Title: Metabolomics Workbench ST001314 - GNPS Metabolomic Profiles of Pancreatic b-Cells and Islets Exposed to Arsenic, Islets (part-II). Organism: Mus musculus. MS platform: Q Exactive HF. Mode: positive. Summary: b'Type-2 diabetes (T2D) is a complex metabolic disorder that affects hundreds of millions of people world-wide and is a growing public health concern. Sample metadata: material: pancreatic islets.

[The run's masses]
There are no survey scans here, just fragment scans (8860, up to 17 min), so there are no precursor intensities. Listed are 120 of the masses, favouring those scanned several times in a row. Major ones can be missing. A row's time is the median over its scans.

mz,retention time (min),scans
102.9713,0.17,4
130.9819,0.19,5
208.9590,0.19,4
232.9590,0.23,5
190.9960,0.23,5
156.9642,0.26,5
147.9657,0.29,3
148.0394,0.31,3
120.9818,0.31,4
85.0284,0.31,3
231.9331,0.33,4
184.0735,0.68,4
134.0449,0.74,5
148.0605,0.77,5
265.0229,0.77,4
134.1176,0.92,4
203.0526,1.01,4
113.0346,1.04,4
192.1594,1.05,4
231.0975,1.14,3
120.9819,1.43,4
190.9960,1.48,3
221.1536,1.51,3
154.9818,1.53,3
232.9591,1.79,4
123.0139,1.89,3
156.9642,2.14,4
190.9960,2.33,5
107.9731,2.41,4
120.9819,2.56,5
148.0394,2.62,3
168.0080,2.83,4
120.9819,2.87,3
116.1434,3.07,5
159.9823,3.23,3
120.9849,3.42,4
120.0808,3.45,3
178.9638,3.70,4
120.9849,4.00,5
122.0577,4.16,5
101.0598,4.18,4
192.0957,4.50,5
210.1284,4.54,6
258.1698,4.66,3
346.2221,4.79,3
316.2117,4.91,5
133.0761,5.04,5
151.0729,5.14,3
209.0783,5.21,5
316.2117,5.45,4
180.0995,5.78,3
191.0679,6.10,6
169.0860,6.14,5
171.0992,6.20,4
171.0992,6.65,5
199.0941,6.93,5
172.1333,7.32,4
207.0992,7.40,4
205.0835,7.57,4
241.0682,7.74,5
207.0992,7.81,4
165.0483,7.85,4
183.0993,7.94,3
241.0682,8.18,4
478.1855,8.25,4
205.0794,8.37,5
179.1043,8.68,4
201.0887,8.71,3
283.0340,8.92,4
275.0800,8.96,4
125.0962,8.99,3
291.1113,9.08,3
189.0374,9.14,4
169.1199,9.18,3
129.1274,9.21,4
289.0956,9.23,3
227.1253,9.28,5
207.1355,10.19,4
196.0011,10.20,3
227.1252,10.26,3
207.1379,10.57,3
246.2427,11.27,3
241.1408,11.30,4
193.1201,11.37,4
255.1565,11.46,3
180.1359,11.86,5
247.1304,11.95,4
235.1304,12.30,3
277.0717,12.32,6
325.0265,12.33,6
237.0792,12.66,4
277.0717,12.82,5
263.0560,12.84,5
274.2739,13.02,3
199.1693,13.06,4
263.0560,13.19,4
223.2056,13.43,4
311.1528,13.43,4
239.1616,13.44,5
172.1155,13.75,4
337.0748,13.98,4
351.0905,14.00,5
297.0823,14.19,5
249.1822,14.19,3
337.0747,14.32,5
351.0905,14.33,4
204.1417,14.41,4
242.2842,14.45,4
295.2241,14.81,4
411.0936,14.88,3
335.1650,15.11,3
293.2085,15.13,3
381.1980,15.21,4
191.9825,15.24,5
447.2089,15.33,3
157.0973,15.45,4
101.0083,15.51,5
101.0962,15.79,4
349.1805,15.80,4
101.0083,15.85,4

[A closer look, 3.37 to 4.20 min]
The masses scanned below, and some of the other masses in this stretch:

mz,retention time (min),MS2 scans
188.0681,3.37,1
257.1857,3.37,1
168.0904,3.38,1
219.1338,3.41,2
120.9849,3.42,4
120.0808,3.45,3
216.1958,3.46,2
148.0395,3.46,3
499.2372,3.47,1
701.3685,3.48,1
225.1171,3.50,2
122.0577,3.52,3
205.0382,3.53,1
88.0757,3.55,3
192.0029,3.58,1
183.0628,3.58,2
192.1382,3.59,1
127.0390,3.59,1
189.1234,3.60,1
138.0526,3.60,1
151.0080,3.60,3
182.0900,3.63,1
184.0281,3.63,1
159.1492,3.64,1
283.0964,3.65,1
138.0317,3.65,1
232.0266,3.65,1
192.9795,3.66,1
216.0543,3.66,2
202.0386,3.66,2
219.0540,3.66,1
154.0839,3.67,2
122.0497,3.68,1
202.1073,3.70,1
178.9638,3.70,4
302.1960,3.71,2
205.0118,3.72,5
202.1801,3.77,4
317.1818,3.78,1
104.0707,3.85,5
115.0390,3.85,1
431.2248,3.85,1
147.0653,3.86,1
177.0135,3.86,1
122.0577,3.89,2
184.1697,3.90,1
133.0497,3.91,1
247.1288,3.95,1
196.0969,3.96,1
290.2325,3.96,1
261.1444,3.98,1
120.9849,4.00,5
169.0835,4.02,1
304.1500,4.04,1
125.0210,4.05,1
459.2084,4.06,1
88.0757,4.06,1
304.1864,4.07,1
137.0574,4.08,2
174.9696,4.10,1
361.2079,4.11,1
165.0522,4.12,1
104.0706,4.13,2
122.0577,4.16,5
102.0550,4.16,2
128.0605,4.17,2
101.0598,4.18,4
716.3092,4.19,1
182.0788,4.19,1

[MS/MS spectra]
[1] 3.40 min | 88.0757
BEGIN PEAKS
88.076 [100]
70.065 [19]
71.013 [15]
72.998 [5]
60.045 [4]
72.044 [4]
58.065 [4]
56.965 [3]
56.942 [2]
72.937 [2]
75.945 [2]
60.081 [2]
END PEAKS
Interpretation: C4H10NO+; most likely C4H9NO as [M+H]+. No structure assigned. (p = 0.99).
Peak assignments: 58.065 C3H8N+ (CH2O lost); 60.045 C2H6NO+ (C2H4 lost); 60.081 C3H10N+ (CO lost); 70.065 C4H8N+ (H2O lost); 72.044 C3H6NO+ (CH4 lost); 88.076 C4H10NO+ precursor
Possible structures for C4H9NO [M+H]+ (probability): 31% Dimethylacetamide, CC(=O)N(C)C; 6% Isobutyramide, CC(C)C(N)=O; 63% other

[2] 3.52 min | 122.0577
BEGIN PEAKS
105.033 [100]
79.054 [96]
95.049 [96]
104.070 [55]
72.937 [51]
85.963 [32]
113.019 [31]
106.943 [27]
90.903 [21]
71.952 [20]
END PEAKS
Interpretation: Composition C7H8NO+; not identified further. (p = 0.91).
Peak assignments: 79.054 C6H7+ (HNCO lost); 95.049 C6H7O+ (HCN lost); 105.033 C7H5O+ (NH3 lost)

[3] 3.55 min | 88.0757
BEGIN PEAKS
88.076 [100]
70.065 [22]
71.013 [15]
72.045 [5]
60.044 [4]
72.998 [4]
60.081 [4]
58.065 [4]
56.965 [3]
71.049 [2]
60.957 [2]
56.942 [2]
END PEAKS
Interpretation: C4H10NO+; most likely C4H9NO as [M+H]+. No structure assigned. (p = 0.99).
Peak assignments: 58.065 C3H8N+ (CH2O lost); 60.044 C2H6NO+ (C2H4 lost); 60.081 C3H10N+ (CO lost); 70.065 C4H8N+ (H2O lost); 71.049 C4H7O+ (NH3 lost); 72.045 C3H6NO+ (CH4 lost); 88.076 C4H10NO+ precursor
Possible structures for C4H9NO [M+H]+ (probability): 31% Dimethylacetamide, CC(=O)N(C)C; 6% Isobutyramide, CC(C)C(N)=O; 63% other

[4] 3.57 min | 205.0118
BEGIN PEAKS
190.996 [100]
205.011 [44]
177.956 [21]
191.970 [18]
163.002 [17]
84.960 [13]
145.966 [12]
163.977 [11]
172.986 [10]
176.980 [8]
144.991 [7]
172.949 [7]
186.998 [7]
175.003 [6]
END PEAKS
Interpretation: Reads as inorganic or metal-containing ion. (p = 0.80)

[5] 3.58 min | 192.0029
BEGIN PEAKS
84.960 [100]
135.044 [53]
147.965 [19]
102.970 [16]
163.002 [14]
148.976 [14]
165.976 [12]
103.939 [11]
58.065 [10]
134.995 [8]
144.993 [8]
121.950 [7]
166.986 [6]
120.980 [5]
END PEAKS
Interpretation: Reads as inorganic or metal-containing ion. (p = 0.80)

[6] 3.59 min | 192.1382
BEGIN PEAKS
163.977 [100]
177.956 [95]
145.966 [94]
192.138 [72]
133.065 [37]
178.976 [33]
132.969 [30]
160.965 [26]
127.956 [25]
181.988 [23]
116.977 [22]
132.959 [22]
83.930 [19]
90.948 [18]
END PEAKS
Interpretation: Best ion formula, uncertain: C12H18NO+. The call may need more than this one scan. Some main peaks are unassigned, so the spectrum may be mixed.

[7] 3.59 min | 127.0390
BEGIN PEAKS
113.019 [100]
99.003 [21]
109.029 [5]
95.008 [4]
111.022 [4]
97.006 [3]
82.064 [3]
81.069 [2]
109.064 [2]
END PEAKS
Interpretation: Best ion formula, uncertain: C6H7O3+. Some main peaks are unassigned, so the spectrum may be mixed.

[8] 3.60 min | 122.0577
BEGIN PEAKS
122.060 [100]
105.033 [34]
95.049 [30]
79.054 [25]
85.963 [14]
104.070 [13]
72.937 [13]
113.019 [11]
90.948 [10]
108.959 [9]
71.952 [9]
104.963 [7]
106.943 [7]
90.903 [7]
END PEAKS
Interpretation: Not annotated.

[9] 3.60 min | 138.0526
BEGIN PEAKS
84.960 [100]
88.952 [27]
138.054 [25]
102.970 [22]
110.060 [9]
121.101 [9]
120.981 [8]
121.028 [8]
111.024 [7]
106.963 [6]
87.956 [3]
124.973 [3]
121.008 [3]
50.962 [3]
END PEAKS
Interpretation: Best ion formula, uncertain: C5H9NNaO2+. This ion alone may not settle the call. Some main peaks are unassigned, so the spectrum may be mixed.

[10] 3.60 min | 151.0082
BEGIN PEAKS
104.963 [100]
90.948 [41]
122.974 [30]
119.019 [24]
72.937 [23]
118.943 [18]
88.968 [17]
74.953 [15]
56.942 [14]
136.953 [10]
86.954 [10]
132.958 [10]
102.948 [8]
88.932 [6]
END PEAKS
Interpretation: Reads as inorganic or metal-containing ion. (p = 0.80)

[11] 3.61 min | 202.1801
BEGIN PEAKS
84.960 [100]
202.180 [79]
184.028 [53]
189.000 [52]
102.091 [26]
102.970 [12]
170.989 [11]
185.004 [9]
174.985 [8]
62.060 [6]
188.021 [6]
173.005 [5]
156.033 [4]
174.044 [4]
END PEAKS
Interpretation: Best ion formula, uncertain: C11H24NO2+.

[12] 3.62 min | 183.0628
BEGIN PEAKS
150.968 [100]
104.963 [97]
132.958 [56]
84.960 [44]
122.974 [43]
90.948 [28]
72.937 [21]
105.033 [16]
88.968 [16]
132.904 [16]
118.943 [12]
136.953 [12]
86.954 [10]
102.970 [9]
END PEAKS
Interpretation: Reads as inorganic or metal-containing ion. (p = 0.80)

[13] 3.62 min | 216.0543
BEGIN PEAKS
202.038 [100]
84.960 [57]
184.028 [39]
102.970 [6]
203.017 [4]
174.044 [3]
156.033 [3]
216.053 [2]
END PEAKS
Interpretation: Probably not a sample metabolite as such: calcium adduct ion, CaC7H14NO4+. (p = 0.68)

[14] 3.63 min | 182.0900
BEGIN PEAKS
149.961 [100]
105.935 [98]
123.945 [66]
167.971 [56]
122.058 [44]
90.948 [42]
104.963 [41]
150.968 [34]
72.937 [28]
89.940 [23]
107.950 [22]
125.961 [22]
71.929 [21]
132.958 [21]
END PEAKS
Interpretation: Reads as inorganic or metal-containing ion. (p = 0.80)

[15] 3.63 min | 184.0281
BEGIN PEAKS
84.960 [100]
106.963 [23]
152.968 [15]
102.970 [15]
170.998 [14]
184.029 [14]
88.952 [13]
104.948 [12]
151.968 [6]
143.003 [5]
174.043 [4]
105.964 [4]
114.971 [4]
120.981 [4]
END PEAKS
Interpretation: Reads as inorganic or metal-containing ion. (p = 0.80)

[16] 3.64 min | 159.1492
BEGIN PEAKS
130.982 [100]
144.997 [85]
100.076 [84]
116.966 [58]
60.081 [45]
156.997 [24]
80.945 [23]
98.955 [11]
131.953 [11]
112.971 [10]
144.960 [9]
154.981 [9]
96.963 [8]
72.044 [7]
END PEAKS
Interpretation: Best ion formula, uncertain: C8H19N2O+.

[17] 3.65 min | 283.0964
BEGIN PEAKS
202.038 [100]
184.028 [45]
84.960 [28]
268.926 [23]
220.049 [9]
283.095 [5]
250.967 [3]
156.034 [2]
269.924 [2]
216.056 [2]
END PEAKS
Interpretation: Probably not a sample metabolite as such: calcium adduct ion, CaC11H19N2O4+. (p = 0.77)

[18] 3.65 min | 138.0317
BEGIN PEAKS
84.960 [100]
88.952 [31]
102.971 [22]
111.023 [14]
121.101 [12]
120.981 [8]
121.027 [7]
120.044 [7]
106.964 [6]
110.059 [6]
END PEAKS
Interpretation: Probably not a sample metabolite as such: calcium adduct ion, CaCH10N2O3+. (p = 0.66)

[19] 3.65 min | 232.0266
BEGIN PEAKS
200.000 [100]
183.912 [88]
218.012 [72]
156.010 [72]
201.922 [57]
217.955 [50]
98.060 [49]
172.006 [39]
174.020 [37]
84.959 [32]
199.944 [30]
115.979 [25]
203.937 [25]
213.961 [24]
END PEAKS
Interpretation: Probably not a sample metabolite as such: iron adduct ion, FeC8H13N2ONa+. (p = 0.73)

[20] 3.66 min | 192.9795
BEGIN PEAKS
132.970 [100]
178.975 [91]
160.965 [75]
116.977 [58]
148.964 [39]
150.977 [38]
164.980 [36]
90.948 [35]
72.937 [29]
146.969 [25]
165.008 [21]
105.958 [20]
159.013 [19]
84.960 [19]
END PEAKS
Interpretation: Reads as inorganic or metal-containing ion. (p = 0.80)

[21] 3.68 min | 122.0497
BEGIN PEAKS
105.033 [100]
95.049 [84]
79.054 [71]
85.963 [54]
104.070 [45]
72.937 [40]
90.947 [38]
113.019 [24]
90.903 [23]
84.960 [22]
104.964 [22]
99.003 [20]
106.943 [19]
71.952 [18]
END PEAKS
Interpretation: Not annotated.

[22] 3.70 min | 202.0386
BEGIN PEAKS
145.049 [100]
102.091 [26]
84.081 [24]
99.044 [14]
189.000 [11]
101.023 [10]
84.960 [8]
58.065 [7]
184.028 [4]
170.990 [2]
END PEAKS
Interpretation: No annotation.

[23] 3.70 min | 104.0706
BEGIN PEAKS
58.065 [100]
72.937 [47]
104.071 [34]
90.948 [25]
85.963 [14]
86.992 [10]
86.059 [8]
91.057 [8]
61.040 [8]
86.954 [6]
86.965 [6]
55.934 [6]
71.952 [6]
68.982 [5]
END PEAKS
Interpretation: C4H10NO2+; most likely C4H9NO2 as [M+H]+. No structure assigned. (p = 0.96).
Peak assignments: 58.065 C3H8N+ (CH2O2 lost); 86.059 C4H8NO+ (H2O lost); 104.071 C4H10NO2+ precursor
Possible structures for C4H9NO2 [M+H]+ (probability): 50% 2-aminobutyric acid, CCC(N)C(=O)O; 5% Dimethylglycine, CN(C)CC(=O)O; 45% other

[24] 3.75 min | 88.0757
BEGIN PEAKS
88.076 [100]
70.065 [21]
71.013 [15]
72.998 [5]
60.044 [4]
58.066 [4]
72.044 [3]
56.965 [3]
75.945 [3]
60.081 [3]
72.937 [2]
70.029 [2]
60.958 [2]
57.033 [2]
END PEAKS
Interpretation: C4H10NO+; most likely C4H9NO as [M+H]+. No structure assigned. (p = 0.99).
Peak assignments: 57.033 C3H5O+ (CH5N lost); 58.066 C3H8N+ (CH2O lost); 60.044 C2H6NO+ (C2H4 lost); 60.081 C3H10N+ (CO lost); 70.065 C4H8N+ (H2O lost); 72.044 C3H6NO+ (CH4 lost); 88.076 C4H10NO+ precursor
Possible structures for C4H9NO [M+H]+ (probability): 31% Dimethylacetamide, CC(=O)N(C)C; 6% Isobutyramide, CC(C)C(N)=O; 63% other

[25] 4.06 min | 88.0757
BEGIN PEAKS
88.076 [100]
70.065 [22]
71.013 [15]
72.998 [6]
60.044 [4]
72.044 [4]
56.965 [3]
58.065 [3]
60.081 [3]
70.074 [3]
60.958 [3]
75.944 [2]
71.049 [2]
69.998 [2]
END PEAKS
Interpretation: C4H10NO+; most likely C4H9NO as [M+H]+. No structure assigned. (p = 0.98).
Peak assignments: 58.065 C3H8N+ (CH2O lost); 60.044 C2H6NO+ (C2H4 lost); 60.081 C3H10N+ (CO lost); 70.065 C4H8N+ (H2O lost); 71.049 C4H7O+ (NH3 lost); 72.044 C3H6NO+ (CH4 lost); 88.076 C4H10NO+ precursor
Possible structures for C4H9NO [M+H]+ (probability): 31% Dimethylacetamide, CC(=O)N(C)C; 6% Isobutyramide, CC(C)C(N)=O; 63% other

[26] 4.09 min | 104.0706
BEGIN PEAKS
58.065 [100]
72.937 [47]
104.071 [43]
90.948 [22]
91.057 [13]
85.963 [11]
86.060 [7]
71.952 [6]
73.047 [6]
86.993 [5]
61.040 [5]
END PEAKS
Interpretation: C4H10NO2+; most likely C4H9NO2 as [M+H]+. No structure assigned. (p = 0.96).
Peak assignments: 58.065 C3H8N+ (CH2O2 lost); 86.060 C4H8NO+ (H2O lost); 104.071 C4H10NO2+ precursor
Possible structures for C4H9NO2 [M+H]+ (probability): 50% 2-aminobutyric acid, CCC(N)C(=O)O; 5% Dimethylglycine, CN(C)CC(=O)O; 45% other

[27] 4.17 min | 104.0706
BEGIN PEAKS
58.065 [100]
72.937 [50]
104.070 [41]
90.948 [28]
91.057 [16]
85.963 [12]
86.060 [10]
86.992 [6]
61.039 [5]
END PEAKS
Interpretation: C4H10NO2+; most likely C4H9NO2 as [M+H]+. No structure assigned. (p = 0.96).
Peak assignments: 58.065 C3H8N+ (CH2O2 lost); 86.060 C4H8NO+ (H2O lost); 104.070 C4H10NO2+ precursor
Possible structures for C4H9NO2 [M+H]+ (probability): 50% 2-aminobutyric acid, CCC(N)C(=O)O; 5% Dimethylglycine, CN(C)CC(=O)O; 45% other

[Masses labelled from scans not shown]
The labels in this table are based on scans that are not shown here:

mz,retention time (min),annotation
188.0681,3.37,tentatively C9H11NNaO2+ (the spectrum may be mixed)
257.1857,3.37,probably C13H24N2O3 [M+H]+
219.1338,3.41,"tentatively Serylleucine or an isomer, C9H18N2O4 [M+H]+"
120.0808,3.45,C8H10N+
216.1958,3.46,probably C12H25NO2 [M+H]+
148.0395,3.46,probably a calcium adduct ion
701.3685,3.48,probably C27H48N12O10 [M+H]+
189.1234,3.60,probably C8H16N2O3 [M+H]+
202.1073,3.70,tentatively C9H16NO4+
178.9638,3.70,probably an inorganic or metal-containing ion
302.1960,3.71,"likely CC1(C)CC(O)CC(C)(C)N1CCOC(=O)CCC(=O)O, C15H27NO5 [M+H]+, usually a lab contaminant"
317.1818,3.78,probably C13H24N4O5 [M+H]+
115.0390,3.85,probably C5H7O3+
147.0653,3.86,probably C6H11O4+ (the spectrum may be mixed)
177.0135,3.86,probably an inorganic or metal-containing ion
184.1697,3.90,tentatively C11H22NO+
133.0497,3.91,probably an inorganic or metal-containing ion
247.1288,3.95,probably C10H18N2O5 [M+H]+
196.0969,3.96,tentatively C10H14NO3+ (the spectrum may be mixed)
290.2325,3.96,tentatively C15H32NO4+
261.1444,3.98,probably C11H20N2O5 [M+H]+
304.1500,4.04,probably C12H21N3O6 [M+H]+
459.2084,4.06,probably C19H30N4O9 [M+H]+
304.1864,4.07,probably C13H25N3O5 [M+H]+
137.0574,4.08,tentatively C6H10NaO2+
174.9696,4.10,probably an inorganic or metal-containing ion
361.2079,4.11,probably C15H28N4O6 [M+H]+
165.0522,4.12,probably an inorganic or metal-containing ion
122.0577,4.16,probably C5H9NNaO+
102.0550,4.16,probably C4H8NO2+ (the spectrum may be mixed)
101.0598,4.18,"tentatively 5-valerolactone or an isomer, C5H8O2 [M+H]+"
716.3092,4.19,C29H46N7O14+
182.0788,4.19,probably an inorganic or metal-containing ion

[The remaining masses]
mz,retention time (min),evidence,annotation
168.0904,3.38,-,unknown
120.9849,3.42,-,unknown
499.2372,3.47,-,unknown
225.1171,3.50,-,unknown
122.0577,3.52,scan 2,C7H8NO+
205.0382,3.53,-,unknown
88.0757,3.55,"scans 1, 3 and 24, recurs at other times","probably C4H9NO [M+H]+ (perhaps background, or a peak's tail)"
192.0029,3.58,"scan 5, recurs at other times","probably an inorganic or metal-containing ion (perhaps background, or a peak's tail)"
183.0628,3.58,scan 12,probably an inorganic or metal-containing ion
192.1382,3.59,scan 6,tentatively C12H18NO+ (the spectrum may be mixed)
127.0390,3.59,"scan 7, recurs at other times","tentatively C6H7O3+ (the spectrum may be mixed) (perhaps background, or a peak's tail)"
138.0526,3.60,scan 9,tentatively C5H9NNaO2+ (the spectrum may be mixed)
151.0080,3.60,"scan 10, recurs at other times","probably an inorganic or metal-containing ion (perhaps background, or a peak's tail)"
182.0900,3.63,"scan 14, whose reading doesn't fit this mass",unknown
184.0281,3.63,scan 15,probably an inorganic or metal-containing ion
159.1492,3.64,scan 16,tentatively C8H19N2O+
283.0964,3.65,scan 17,probably a calcium adduct ion
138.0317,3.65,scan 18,probably a calcium adduct ion
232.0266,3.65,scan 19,probably an iron adduct ion
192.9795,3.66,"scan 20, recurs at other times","probably an inorganic or metal-containing ion (perhaps background, or a peak's tail)"
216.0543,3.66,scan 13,probably a calcium adduct ion
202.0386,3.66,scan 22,unknown
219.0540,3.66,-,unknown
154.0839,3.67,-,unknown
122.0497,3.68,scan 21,unknown
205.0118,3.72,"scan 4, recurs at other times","probably an inorganic or metal-containing ion (perhaps background, or a peak's tail)"
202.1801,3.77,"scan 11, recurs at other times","tentatively C11H24NO2+ (perhaps background, or a peak's tail)"
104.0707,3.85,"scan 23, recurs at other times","probably C4H9NO2 [M+H]+ (perhaps background, or a peak's tail)"
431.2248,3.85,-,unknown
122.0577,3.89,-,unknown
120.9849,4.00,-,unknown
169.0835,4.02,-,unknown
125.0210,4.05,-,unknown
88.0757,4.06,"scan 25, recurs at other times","probably C4H9NO [M+H]+ (perhaps background, or a peak's tail)"
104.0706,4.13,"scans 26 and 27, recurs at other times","probably C4H9NO2 [M+H]+ (perhaps background, or a peak's tail)"
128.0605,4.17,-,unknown